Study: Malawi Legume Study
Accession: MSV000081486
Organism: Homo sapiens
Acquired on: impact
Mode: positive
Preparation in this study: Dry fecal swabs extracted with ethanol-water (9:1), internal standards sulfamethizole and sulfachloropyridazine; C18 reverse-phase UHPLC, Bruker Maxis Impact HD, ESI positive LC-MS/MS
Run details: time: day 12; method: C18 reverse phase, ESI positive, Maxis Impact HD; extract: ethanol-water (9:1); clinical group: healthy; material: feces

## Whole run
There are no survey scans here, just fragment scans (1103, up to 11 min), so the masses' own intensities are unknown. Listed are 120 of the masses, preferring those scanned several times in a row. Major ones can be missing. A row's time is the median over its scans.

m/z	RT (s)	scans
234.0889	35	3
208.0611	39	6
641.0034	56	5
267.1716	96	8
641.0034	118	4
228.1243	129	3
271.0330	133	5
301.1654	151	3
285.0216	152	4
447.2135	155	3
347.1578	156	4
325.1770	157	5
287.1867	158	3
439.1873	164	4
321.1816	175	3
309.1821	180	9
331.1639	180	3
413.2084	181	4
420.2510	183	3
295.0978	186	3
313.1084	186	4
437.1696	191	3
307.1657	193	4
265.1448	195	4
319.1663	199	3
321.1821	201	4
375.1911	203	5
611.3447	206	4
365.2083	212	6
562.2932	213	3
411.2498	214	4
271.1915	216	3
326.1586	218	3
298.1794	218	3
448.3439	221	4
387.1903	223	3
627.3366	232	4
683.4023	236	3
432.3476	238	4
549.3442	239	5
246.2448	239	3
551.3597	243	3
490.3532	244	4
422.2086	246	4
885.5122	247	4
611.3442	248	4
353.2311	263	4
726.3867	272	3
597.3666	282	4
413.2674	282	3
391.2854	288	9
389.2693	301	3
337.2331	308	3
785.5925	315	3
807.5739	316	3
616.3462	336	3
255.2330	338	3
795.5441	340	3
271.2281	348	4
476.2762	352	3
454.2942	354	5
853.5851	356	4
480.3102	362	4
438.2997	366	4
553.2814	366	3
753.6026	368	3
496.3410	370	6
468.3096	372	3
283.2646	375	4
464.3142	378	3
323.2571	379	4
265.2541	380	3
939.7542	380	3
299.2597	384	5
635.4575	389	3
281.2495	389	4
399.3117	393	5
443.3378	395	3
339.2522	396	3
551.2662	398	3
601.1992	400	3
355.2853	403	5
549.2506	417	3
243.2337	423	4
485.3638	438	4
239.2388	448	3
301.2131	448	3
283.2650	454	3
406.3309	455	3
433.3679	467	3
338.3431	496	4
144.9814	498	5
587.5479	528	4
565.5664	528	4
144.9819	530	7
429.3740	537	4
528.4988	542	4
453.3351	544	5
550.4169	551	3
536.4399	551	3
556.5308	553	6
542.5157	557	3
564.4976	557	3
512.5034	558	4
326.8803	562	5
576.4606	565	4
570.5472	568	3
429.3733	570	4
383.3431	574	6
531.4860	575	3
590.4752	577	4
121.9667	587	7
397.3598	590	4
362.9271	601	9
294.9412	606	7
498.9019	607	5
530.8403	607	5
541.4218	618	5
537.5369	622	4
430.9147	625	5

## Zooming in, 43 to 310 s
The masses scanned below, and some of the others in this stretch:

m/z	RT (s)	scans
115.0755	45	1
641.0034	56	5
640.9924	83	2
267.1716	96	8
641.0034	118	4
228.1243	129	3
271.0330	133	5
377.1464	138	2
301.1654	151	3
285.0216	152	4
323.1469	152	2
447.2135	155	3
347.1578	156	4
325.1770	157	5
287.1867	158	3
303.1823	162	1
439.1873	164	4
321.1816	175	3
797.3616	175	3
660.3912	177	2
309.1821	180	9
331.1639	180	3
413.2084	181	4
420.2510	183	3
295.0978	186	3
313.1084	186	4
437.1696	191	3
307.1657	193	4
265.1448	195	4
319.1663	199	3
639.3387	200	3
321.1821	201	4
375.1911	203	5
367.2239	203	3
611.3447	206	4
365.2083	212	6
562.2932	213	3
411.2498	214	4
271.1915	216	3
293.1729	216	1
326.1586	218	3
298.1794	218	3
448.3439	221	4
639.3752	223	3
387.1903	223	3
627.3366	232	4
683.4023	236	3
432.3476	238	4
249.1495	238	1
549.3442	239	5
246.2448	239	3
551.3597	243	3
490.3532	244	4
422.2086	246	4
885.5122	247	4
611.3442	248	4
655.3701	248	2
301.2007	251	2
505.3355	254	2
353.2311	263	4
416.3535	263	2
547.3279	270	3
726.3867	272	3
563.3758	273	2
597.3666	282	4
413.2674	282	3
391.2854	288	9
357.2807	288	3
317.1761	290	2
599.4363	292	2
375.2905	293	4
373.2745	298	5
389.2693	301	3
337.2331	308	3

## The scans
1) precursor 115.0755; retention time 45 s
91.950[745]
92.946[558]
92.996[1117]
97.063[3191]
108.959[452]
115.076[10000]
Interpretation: C6H11O2+; most likely C6H10O2 as [M+H]+. No structure assigned.

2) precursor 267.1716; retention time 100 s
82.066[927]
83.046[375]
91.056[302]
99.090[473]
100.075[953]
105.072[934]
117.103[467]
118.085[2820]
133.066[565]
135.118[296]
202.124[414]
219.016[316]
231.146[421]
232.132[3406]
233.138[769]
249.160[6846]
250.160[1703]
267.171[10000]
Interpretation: Ion formula probably C14H23N2O3+. This scan alone may not settle the call. Estimated probability 0.83.
Annotated peaks:
267.171 C14H23N2O3+ precursor
249.160 C14H21N2O2+ (H2O lost)
232.132 C14H18NO2+ (H2O + NH3 lost)
202.124 C13H16NO+
118.085 C5H12NO2+ (C9H11NO lost)
117.103 C5H13N2O+ (C9H10O2 lost)
100.075 C5H10NO+ (C9H13NO2 lost)

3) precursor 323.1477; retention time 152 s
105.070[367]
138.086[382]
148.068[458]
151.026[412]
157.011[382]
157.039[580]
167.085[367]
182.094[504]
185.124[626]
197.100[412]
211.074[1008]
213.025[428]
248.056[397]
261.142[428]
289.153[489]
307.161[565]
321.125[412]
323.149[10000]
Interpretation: Ion formula probably C15H24NaO6+. This ion alone may not settle the call.

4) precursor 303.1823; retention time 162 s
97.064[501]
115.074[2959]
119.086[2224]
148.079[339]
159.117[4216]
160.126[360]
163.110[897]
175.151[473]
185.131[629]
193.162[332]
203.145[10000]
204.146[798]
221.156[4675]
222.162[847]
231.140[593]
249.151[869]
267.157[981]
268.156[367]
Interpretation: C15H27O6+; most likely C15H26O6 as [M+H]+. No structure assigned. Estimated probability 0.72.
Annotated peaks:
203.145 C14H19O+
159.117 C12H15+
119.086 C9H11+
115.074 C6H11O2+ (C9H16O4 lost)
97.064 C6H9O+

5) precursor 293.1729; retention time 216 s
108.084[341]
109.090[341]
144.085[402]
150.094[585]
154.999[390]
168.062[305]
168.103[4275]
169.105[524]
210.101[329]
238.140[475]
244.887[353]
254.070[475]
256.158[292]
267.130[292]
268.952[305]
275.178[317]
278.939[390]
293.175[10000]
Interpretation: Ion formula probably C15H26NaO4+. This ion alone may not settle the call.

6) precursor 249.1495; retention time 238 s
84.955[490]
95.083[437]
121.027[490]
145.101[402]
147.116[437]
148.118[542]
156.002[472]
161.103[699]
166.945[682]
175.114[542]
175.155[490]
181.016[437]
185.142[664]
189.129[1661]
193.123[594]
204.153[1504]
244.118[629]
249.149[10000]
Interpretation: The ion is C15H21O3+.

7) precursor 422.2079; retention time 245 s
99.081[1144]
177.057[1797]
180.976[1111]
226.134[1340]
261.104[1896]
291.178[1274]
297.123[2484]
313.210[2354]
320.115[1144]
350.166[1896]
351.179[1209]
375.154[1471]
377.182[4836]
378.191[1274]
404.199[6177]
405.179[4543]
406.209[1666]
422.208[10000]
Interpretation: Ion formula probably C24H28N3O4+. Estimated probability 0.60.
Annotated peaks:
422.208 C24H28N3O4+ precursor
405.179 C24H25N2O4+ (NH3 lost)
404.199 C24H26N3O3+ (H2O lost)
350.166 C24H20N3+
297.123 C17H17N2O3+ (C7H11NO lost)
261.104 C17H13N2O+ (C7H15NO3 lost)
226.134 C14H16N3+ (C10H12O4 lost)
99.081 C6H11O+

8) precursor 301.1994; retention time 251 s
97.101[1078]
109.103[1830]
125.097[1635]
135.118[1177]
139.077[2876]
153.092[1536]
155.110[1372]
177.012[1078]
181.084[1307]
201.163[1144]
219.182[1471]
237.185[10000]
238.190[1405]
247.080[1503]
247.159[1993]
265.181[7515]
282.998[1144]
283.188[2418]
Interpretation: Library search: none. Tentative formulas, best first: C16H29O5+, score 0.79. Top candidate: [M+H]+ of C16H28O5. If C16H29O5+: assigned product ions: 283.188 C16H27O4+, 265.181 C16H25O3+, 237.185 C15H25O2+, 201.163 C15H21+, 153.092 C9H13O2+, 139.077 C8H11O2+, 135.118 C10H15+, 125.097 C8H13O+, 109.103 C8H13+, 97.101 C7H13+. Losses from the precursor: H2O to 283.188.

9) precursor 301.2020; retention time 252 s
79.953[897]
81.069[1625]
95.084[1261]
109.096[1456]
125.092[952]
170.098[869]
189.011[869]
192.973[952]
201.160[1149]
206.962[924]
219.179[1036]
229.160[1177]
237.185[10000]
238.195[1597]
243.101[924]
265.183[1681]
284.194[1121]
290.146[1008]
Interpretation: Ion formula probably C16H29O5+. Estimated probability 0.61.
Annotated peaks:
237.185 C15H25O2+ (CH2O2 + H2O lost)
229.160 C16H21O+
81.069 C6H9+

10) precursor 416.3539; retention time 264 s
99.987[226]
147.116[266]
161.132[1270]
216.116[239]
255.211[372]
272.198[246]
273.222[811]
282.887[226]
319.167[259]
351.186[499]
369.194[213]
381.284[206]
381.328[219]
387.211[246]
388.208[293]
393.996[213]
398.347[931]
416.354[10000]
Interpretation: [M+H]+ of C27H45NO2; best candidate, uncertain: Tomatidine, CC1CCC2(NC1)OC1CC3C4CCC5CC(O)CCC5(C)C4CCC3(C)C1C2C.

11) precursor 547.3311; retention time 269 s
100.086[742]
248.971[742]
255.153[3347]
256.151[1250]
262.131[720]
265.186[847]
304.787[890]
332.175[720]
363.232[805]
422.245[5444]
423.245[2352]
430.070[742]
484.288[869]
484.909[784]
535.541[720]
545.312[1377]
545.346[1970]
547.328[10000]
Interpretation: Ion formula probably C32H43N4O4+. This scan alone may not settle the call.

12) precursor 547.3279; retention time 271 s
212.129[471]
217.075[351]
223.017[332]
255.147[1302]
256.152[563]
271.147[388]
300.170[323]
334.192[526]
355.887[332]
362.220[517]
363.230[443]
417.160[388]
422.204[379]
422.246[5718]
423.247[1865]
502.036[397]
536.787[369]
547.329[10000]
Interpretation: C32H43N4O4+; most likely C32H42N4O4 as [M+H]+. No structure assigned. This scan alone may not settle the call. Estimated probability 0.73.
Annotated peaks:
547.329 C32H43N4O4+ precursor
334.192 C21H24N3O+
300.170 C17H22N3O2+
271.147 C21H19+
217.075 C15H9N2+
212.129 C11H18NO3+

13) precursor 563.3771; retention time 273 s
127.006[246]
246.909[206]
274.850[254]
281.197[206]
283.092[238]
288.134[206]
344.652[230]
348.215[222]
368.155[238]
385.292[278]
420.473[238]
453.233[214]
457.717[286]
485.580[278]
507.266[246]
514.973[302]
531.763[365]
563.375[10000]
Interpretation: The ion is C27H56NaO10+. This ion alone may not settle the call.

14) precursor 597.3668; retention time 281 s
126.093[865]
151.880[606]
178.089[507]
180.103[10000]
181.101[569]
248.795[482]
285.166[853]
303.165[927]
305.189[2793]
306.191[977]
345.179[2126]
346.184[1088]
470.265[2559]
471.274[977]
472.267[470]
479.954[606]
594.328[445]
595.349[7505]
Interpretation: [M+H]+ of C33H48N4O6; best candidate, uncertain: Stercobilinogen, CCC1C(=O)NC(Cc2[nH]c(Cc3[nH]c(CC4NC(=O)C(C)C4CC)c(C)c3CCC(=O)O)c(CCC(=O)O)c2C)C1C. Estimated probability 0.70. Class: Tetrapyrroles and derivatives.
Annotated peaks:
471.274 C28H39O6+ (C5H10N4 lost)
470.265 C26H36N3O5+ (C7H13NO lost)
303.165 C12H23N4O5+
285.166 C22H21+
181.101 C14H13+
180.103 C10H14NO2+
Ranked candidates for C33H48N4O6 [M+H]+:
Stercobilinogen, CCC1C(=O)NC(Cc2[nH]c(Cc3[nH]c(CC4NC(=O)C(C)C4CC)c(C)c3CCC(=O)O)c(CCC(=O)O)c2C)C1C 0.70
other 0.30

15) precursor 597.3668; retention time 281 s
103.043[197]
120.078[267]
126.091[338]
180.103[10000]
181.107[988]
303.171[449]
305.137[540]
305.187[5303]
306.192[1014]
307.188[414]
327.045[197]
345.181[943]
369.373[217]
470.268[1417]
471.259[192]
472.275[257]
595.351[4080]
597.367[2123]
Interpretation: [M+H]+ of C33H48N4O6, probably Stercobilinogen, CCC1C(=O)NC(Cc2[nH]c(Cc3[nH]c(CC4NC(=O)C(C)C4CC)c(C)c3CCC(=O)O)c(CCC(=O)O)c2C)C1C. Estimated probability 0.71. Class: Tetrapyrroles and derivatives.
Annotated peaks:
597.367 C33H49N4O6+ precursor
345.181 C19H25N2O4+
307.188 C13H27N2O6+
305.187 C17H25N2O3+
303.171 C17H23N2O3+
180.103 C10H14NO2+
Ranked candidates for C33H48N4O6 [M+H]+:
Stercobilinogen, CCC1C(=O)NC(Cc2[nH]c(Cc3[nH]c(CC4NC(=O)C(C)C4CC)c(C)c3CCC(=O)O)c(CCC(=O)O)c2C)C1C 0.71
other 0.29

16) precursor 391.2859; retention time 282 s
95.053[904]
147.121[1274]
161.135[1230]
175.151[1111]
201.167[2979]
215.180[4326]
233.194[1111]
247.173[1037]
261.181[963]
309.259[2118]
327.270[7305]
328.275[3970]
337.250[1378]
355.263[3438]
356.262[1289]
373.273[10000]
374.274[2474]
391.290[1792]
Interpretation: [M+H]+ of C24H38O4; a weak lead is 12-Ketolithocholic acid, CC(CCC(=O)O)C1CCC2C3CCC4CC(O)CCC4(C)C3CC(=O)C12C or something close to it. Estimated probability 0.52. Class: Steroids and steroid derivatives.
Annotated peaks:
373.273 C24H37O3+ (H2O lost)
355.263 C24H35O2+ (2 H2O lost)
337.250 C24H33O+ (3 H2O lost)
327.270 C23H35O+ (CH2O2 + H2O lost)
309.259 C23H33+
215.180 C16H23+ (C8H16O4 lost)
Ranked candidates for C24H38O4 [M+H]+:
12-Ketolithocholic acid, CC(CCC(=O)O)C1CCC2C3CCC4CC(O)CCC4(C)C3CC(=O)C12C 0.24
3beta-Hydroxy-11-oxo-5beta-cholan-24-oic Acid, CC(CCC(=O)O)C1CCC2C3CCC4CC(O)CCC4(C)C3C(=O)CC12C 0.08
3a,7k-chenodeoxy-cholic-acid, CC(CCC(=O)O)C1CCC2C3C(=O)CC4CC(O)CCC4(C)C3CCC12C 0.05
other 0.63

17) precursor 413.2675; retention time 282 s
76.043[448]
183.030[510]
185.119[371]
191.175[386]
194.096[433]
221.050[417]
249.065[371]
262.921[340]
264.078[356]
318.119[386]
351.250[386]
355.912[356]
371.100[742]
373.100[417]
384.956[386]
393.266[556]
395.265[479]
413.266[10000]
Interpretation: The ion is C24H38NaO4+. This ion alone may not settle the call.

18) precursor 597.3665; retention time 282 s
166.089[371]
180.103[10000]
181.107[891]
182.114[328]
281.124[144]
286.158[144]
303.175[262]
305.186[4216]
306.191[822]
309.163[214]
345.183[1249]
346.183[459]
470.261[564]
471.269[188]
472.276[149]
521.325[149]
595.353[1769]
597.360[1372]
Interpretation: [M+H]+ of C33H48N4O6, probably Stercobilinogen, CCC1C(=O)NC(Cc2[nH]c(Cc3[nH]c(CC4NC(=O)C(C)C4CC)c(C)c3CCC(=O)O)c(CCC(=O)O)c2C)C1C. Estimated probability 0.72. Class: Tetrapyrroles and derivatives.
Annotated peaks:
346.183 C23H24NO2+
305.186 C17H25N2O3+
180.103 C10H14NO2+
Ranked candidates for C33H48N4O6 [M+H]+:
Stercobilinogen, CCC1C(=O)NC(Cc2[nH]c(Cc3[nH]c(CC4NC(=O)C(C)C4CC)c(C)c3CCC(=O)O)c(CCC(=O)O)c2C)C1C 0.72
other 0.28

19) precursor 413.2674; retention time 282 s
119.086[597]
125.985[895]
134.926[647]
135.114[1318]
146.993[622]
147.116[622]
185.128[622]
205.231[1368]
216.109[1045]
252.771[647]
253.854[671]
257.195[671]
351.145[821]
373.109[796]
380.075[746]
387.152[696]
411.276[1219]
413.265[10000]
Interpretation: Ion formula probably C24H38NaO4+. This scan alone may not settle the call.

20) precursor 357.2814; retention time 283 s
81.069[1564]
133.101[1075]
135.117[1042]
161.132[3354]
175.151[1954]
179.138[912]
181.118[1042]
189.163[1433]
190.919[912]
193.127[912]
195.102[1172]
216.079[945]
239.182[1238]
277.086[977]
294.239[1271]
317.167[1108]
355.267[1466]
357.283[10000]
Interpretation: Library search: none. No confident formula. Small ions: 135.117 C10H15+, 133.101 C10H13+.

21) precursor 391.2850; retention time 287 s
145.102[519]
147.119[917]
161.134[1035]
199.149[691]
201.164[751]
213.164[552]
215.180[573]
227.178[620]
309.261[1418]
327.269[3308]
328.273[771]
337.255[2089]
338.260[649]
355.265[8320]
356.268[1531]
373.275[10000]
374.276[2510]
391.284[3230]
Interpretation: [M+H]+ of C24H38O4; best candidate, uncertain: 12-Ketolithocholic acid, CC(CCC(=O)O)C1CCC2C3CCC4CC(O)CCC4(C)C3CC(=O)C12C. Estimated probability 0.59. Class: Steroids and steroid derivatives.
Annotated peaks:
391.284 C24H39O4+ precursor
373.275 C24H37O3+ (H2O lost)
355.265 C24H35O2+ (2 H2O lost)
337.255 C24H33O+ (3 H2O lost)
327.269 C23H35O+ (CH2O2 + H2O lost)
215.180 C16H23+ (C8H16O4 lost)
213.164 C16H21+ (C8H18O4 lost)
201.164 C15H21+ (C9H18O4 lost)
199.149 C15H19+ (C9H20O4 lost)
145.102 C11H13+
Ranked candidates for C24H38O4 [M+H]+:
12-Ketolithocholic acid, CC(CCC(=O)O)C1CCC2C3CCC4CC(O)CCC4(C)C3CC(=O)C12C 0.59
CC(CCC(=O)O)C1CCC2C3CCC4CCCCC4(C)C3C(=O)C(O)C12C 0.07
3beta-Hydroxy-11-oxo-5beta-cholan-24-oic Acid, CC(CCC(=O)O)C1CCC2C3CCC4CC(O)CCC4(C)C3C(=O)CC12C 0.04
3a,7k-chenodeoxy-cholic-acid, CC(CCC(=O)O)C1CCC2C3C(=O)CC4CC(O)CCC4(C)C3CCC12C 0.04
7beta-Hydroxy-12-oxo-5beta-cholan-24-oic Acid, CC(CCC(=O)O)C1CCC2C3C(O)CC4CCCCC4(C)C3CC(=O)C12C 0.04
other 0.22

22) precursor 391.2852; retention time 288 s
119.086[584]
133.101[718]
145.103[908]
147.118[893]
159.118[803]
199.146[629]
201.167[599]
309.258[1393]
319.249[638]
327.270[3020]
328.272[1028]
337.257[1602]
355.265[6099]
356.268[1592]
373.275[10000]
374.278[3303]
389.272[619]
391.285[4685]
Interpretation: [M+H]+ of C24H38O4; best candidate, uncertain: 12-Ketolithocholic acid, CC(CCC(=O)O)C1CCC2C3CCC4CC(O)CCC4(C)C3CC(=O)C12C. Estimated probability 0.58. Class: Steroids and steroid derivatives.
Annotated peaks:
391.285 C24H39O4+ precursor
373.275 C24H37O3+ (H2O lost)
355.265 C24H35O2+ (2 H2O lost)
327.270 C23H35O+ (CH2O2 + H2O lost)
309.258 C23H33+
147.118 C11H15+
133.101 C10H13+
119.086 C9H11+
Ranked candidates for C24H38O4 [M+H]+:
12-Ketolithocholic acid, CC(CCC(=O)O)C1CCC2C3CCC4CC(O)CCC4(C)C3CC(=O)C12C 0.58
CC(CCC(=O)O)C1CCC2C3CCC4CCCCC4(C)C3C(=O)C(O)C12C 0.07
3beta-Hydroxy-11-oxo-5beta-cholan-24-oic Acid, CC(CCC(=O)O)C1CCC2C3CCC4CC(O)CCC4(C)C3C(=O)CC12C 0.04
3a,7k-chenodeoxy-cholic-acid, CC(CCC(=O)O)C1CCC2C3C(=O)CC4CC(O)CCC4(C)C3CCC12C 0.04
7beta-Hydroxy-12-oxo-5beta-cholan-24-oic Acid, CC(CCC(=O)O)C1CCC2C3C(O)CC4CCCCC4(C)C3CC(=O)C12C 0.04
other 0.23

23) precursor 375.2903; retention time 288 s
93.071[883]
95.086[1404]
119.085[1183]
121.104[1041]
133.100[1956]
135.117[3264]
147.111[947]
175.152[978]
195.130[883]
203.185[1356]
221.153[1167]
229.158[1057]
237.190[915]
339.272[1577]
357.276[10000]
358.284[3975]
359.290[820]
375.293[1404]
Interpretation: The ion is C24H39O3+. This scan alone may not settle the call.

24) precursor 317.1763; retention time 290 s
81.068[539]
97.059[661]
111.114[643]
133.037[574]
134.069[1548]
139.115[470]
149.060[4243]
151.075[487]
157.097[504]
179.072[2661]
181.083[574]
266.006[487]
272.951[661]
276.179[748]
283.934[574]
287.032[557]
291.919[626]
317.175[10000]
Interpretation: Ion formula probably C19H25O4+.

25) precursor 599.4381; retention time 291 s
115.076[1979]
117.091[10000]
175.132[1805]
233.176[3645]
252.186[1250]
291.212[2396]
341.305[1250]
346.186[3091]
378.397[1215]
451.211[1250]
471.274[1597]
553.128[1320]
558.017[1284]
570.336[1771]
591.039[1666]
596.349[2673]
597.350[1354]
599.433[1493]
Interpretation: [M+H]+ of C30H62O11; a weak lead is PPG (10), CC(O)COC(C)COC(C)COC(C)COC(C)COC(C)COC(C)COC(C)COC(C)COC(C)CO or something close to it.

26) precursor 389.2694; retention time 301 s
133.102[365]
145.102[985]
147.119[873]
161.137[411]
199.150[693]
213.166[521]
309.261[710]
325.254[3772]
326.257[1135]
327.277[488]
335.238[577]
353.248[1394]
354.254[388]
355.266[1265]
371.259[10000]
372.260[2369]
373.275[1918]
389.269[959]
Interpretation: [M+H]+ of C24H36O4; a weak lead is 3,12-Diketocholanic acid, CC(CCC(=O)O)C1CCC2C3CCC4CC(=O)CCC4(C)C3CC(=O)C12C or something close to it. Estimated probability 0.51. Class: Steroids and steroid derivatives.
Annotated peaks:
389.269 C24H37O4+ precursor
371.259 C24H35O3+ (H2O lost)
353.248 C24H33O2+ (2 H2O lost)
335.238 C24H31O+ (3 H2O lost)
325.254 C23H33O+ (CH2O2 + H2O lost)
145.102 C11H13+
Ranked candidates for C24H36O4 [M+H]+:
3,12-Diketocholanic acid, CC(CCC(=O)O)C1CCC2C3CCC4CC(=O)CCC4(C)C3CC(=O)C12C 0.32
7,12-Dioxo-5beta-cholan-24-oic acid, CC(CCC(=O)O)C1CCC2C3C(=O)CC4CCCCC4(C)C3CC(=O)C12C 0.05
other 0.63

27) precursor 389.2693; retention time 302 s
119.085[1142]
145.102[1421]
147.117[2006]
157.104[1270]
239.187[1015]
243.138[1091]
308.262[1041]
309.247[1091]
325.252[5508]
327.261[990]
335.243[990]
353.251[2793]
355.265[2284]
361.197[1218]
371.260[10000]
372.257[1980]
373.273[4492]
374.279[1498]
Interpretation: C24H37O4+; most likely C24H36O4 as [M+H]+. No structure assigned. Estimated probability 0.72. Class: Steroids and steroid derivatives.
Annotated peaks:
371.260 C24H35O3+ (H2O lost)
325.252 C23H33O+ (CH2O2 + H2O lost)
243.138 C16H19O2+ (C8H18O2 lost)
147.117 C11H15+
145.102 C11H13+
119.085 C9H11+
Ranked candidates for C24H36O4 [M+H]+:
3,12-Diketocholanic acid, CC(CCC(=O)O)C1CCC2C3CCC4CC(=O)CCC4(C)C3CC(=O)C12C 0.33
9(11),(5beta)-Cholenic acid-3alpha-ol-12-one, CC(CCC(=O)O)C1CCC2C3CCC4CC(O)CCC4(C)C3=CC(=O)C12C 0.05
7,12-Dioxo-5beta-cholan-24-oic acid, CC(CCC(=O)O)C1CCC2C3C(=O)CC4CCCCC4(C)C3CC(=O)C12C 0.04
other 0.58

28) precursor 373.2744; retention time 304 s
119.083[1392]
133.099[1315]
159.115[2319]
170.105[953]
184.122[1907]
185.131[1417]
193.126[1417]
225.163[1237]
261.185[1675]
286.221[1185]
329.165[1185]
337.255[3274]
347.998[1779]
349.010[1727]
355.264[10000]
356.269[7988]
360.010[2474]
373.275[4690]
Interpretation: C24H37O3+; most likely C24H36O3 as [M+H]+. No structure assigned. Estimated probability 0.72. Class: Steroids and steroid derivatives.
Annotated peaks:
373.275 C24H37O3+ precursor
355.264 C24H35O2+ (H2O lost)
337.255 C24H33O+ (2 H2O lost)
261.185 C17H25O2+ (C7H12O lost)
225.163 C17H21+ (C7H16O3 lost)
185.131 C14H17+ (C10H20O3 lost)

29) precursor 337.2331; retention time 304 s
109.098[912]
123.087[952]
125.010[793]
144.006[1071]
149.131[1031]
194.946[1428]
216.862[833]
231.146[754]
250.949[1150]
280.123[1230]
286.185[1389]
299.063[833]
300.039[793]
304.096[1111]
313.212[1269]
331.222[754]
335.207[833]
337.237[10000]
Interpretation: Ion formula probably C18H34NaO4+. This ion alone may not settle the call.

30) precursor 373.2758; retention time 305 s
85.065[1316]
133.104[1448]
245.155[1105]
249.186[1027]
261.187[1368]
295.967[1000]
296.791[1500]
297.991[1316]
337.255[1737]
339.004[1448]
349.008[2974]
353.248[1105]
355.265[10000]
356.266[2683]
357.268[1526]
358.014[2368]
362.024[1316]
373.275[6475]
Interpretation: Ion formula probably C24H37O3+.

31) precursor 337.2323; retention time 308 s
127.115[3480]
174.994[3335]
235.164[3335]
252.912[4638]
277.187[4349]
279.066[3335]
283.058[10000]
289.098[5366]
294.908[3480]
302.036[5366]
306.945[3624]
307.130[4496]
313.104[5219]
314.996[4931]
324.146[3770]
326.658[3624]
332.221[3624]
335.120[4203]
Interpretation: Ion formula probably C18H34NaO4+. This ion alone may not settle the call.

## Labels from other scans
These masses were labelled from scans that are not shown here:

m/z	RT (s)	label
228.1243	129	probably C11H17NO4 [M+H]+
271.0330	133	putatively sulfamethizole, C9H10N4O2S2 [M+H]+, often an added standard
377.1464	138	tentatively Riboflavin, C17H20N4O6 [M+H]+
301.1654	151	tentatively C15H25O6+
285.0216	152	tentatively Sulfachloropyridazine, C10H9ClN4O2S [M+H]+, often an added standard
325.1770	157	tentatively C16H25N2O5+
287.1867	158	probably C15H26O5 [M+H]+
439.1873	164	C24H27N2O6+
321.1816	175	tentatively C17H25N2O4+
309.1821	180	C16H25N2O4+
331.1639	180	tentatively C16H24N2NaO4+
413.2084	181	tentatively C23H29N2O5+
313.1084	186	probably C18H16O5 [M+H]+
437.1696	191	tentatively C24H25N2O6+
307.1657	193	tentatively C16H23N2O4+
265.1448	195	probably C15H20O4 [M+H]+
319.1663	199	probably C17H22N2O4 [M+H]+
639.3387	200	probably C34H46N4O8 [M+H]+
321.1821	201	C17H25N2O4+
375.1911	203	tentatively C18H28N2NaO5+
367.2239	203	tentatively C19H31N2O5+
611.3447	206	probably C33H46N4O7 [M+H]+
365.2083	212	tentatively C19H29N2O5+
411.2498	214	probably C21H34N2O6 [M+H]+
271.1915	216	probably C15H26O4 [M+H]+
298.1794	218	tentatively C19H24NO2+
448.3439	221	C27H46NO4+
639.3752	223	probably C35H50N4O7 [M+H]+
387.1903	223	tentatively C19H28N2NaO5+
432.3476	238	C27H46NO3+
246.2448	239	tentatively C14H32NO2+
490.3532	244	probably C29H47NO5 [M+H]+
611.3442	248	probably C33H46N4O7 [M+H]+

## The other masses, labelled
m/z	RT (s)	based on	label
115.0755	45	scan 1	probably C6H10O2 [M+H]+
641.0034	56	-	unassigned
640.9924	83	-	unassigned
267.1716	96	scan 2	tentatively C14H23N2O3+
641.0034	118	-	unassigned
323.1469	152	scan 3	tentatively C15H24NaO6+
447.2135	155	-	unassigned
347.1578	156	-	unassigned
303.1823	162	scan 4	probably C15H26O6 [M+H]+
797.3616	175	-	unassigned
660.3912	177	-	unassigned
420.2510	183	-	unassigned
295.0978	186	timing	probably [M+H-H2O]+ of the molecule that gives 313.1084 (C18H16O5)
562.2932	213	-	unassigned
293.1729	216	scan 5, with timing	probably [M+Na]+ of the molecule that gives 271.1915 (C15H26O4)
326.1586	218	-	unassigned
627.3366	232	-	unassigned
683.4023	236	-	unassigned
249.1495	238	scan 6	probably C15H21O3+
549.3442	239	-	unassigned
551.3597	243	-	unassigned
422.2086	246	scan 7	tentatively C24H28N3O4+
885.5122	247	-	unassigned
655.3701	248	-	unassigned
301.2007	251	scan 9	tentatively C16H29O5+
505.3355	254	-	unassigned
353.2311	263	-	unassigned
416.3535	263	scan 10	tentatively Tomatidine, C27H45NO2 [M+H]+
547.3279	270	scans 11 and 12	probably C32H42N4O4 [M+H]+
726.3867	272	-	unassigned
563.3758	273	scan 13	probably C27H56NaO10+
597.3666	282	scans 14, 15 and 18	likely Stercobilinogen, C33H48N4O6 [M+H]+
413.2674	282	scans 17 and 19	probably C24H38NaO4+
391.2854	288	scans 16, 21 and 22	tentatively 12-Ketolithocholic acid or an isomer, C24H38O4 [M+H]+
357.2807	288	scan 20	unassigned
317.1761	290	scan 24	tentatively C19H25O4+
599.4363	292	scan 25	tentatively PPG (10) or an isomer, C30H62O11 [M+H]+, usually a lab contaminant
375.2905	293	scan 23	probably C24H39O3+
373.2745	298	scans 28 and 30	probably C24H36O3 [M+H]+
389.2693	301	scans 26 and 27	tentatively 3,12-Diketocholanic acid or an isomer, C24H36O4 [M+H]+
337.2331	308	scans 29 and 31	tentatively C18H34NaO4+

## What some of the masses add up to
- At 186 s, 2 masses probably come from one molecule, C18H16O5: 313.1084 [M+H]+ and 295.0978 [M+H-H2O]+.
- At 216 s, 2 masses probably come from one molecule, C15H26O4: 271.1915 [M+H]+ and 293.1729 [M+Na]+.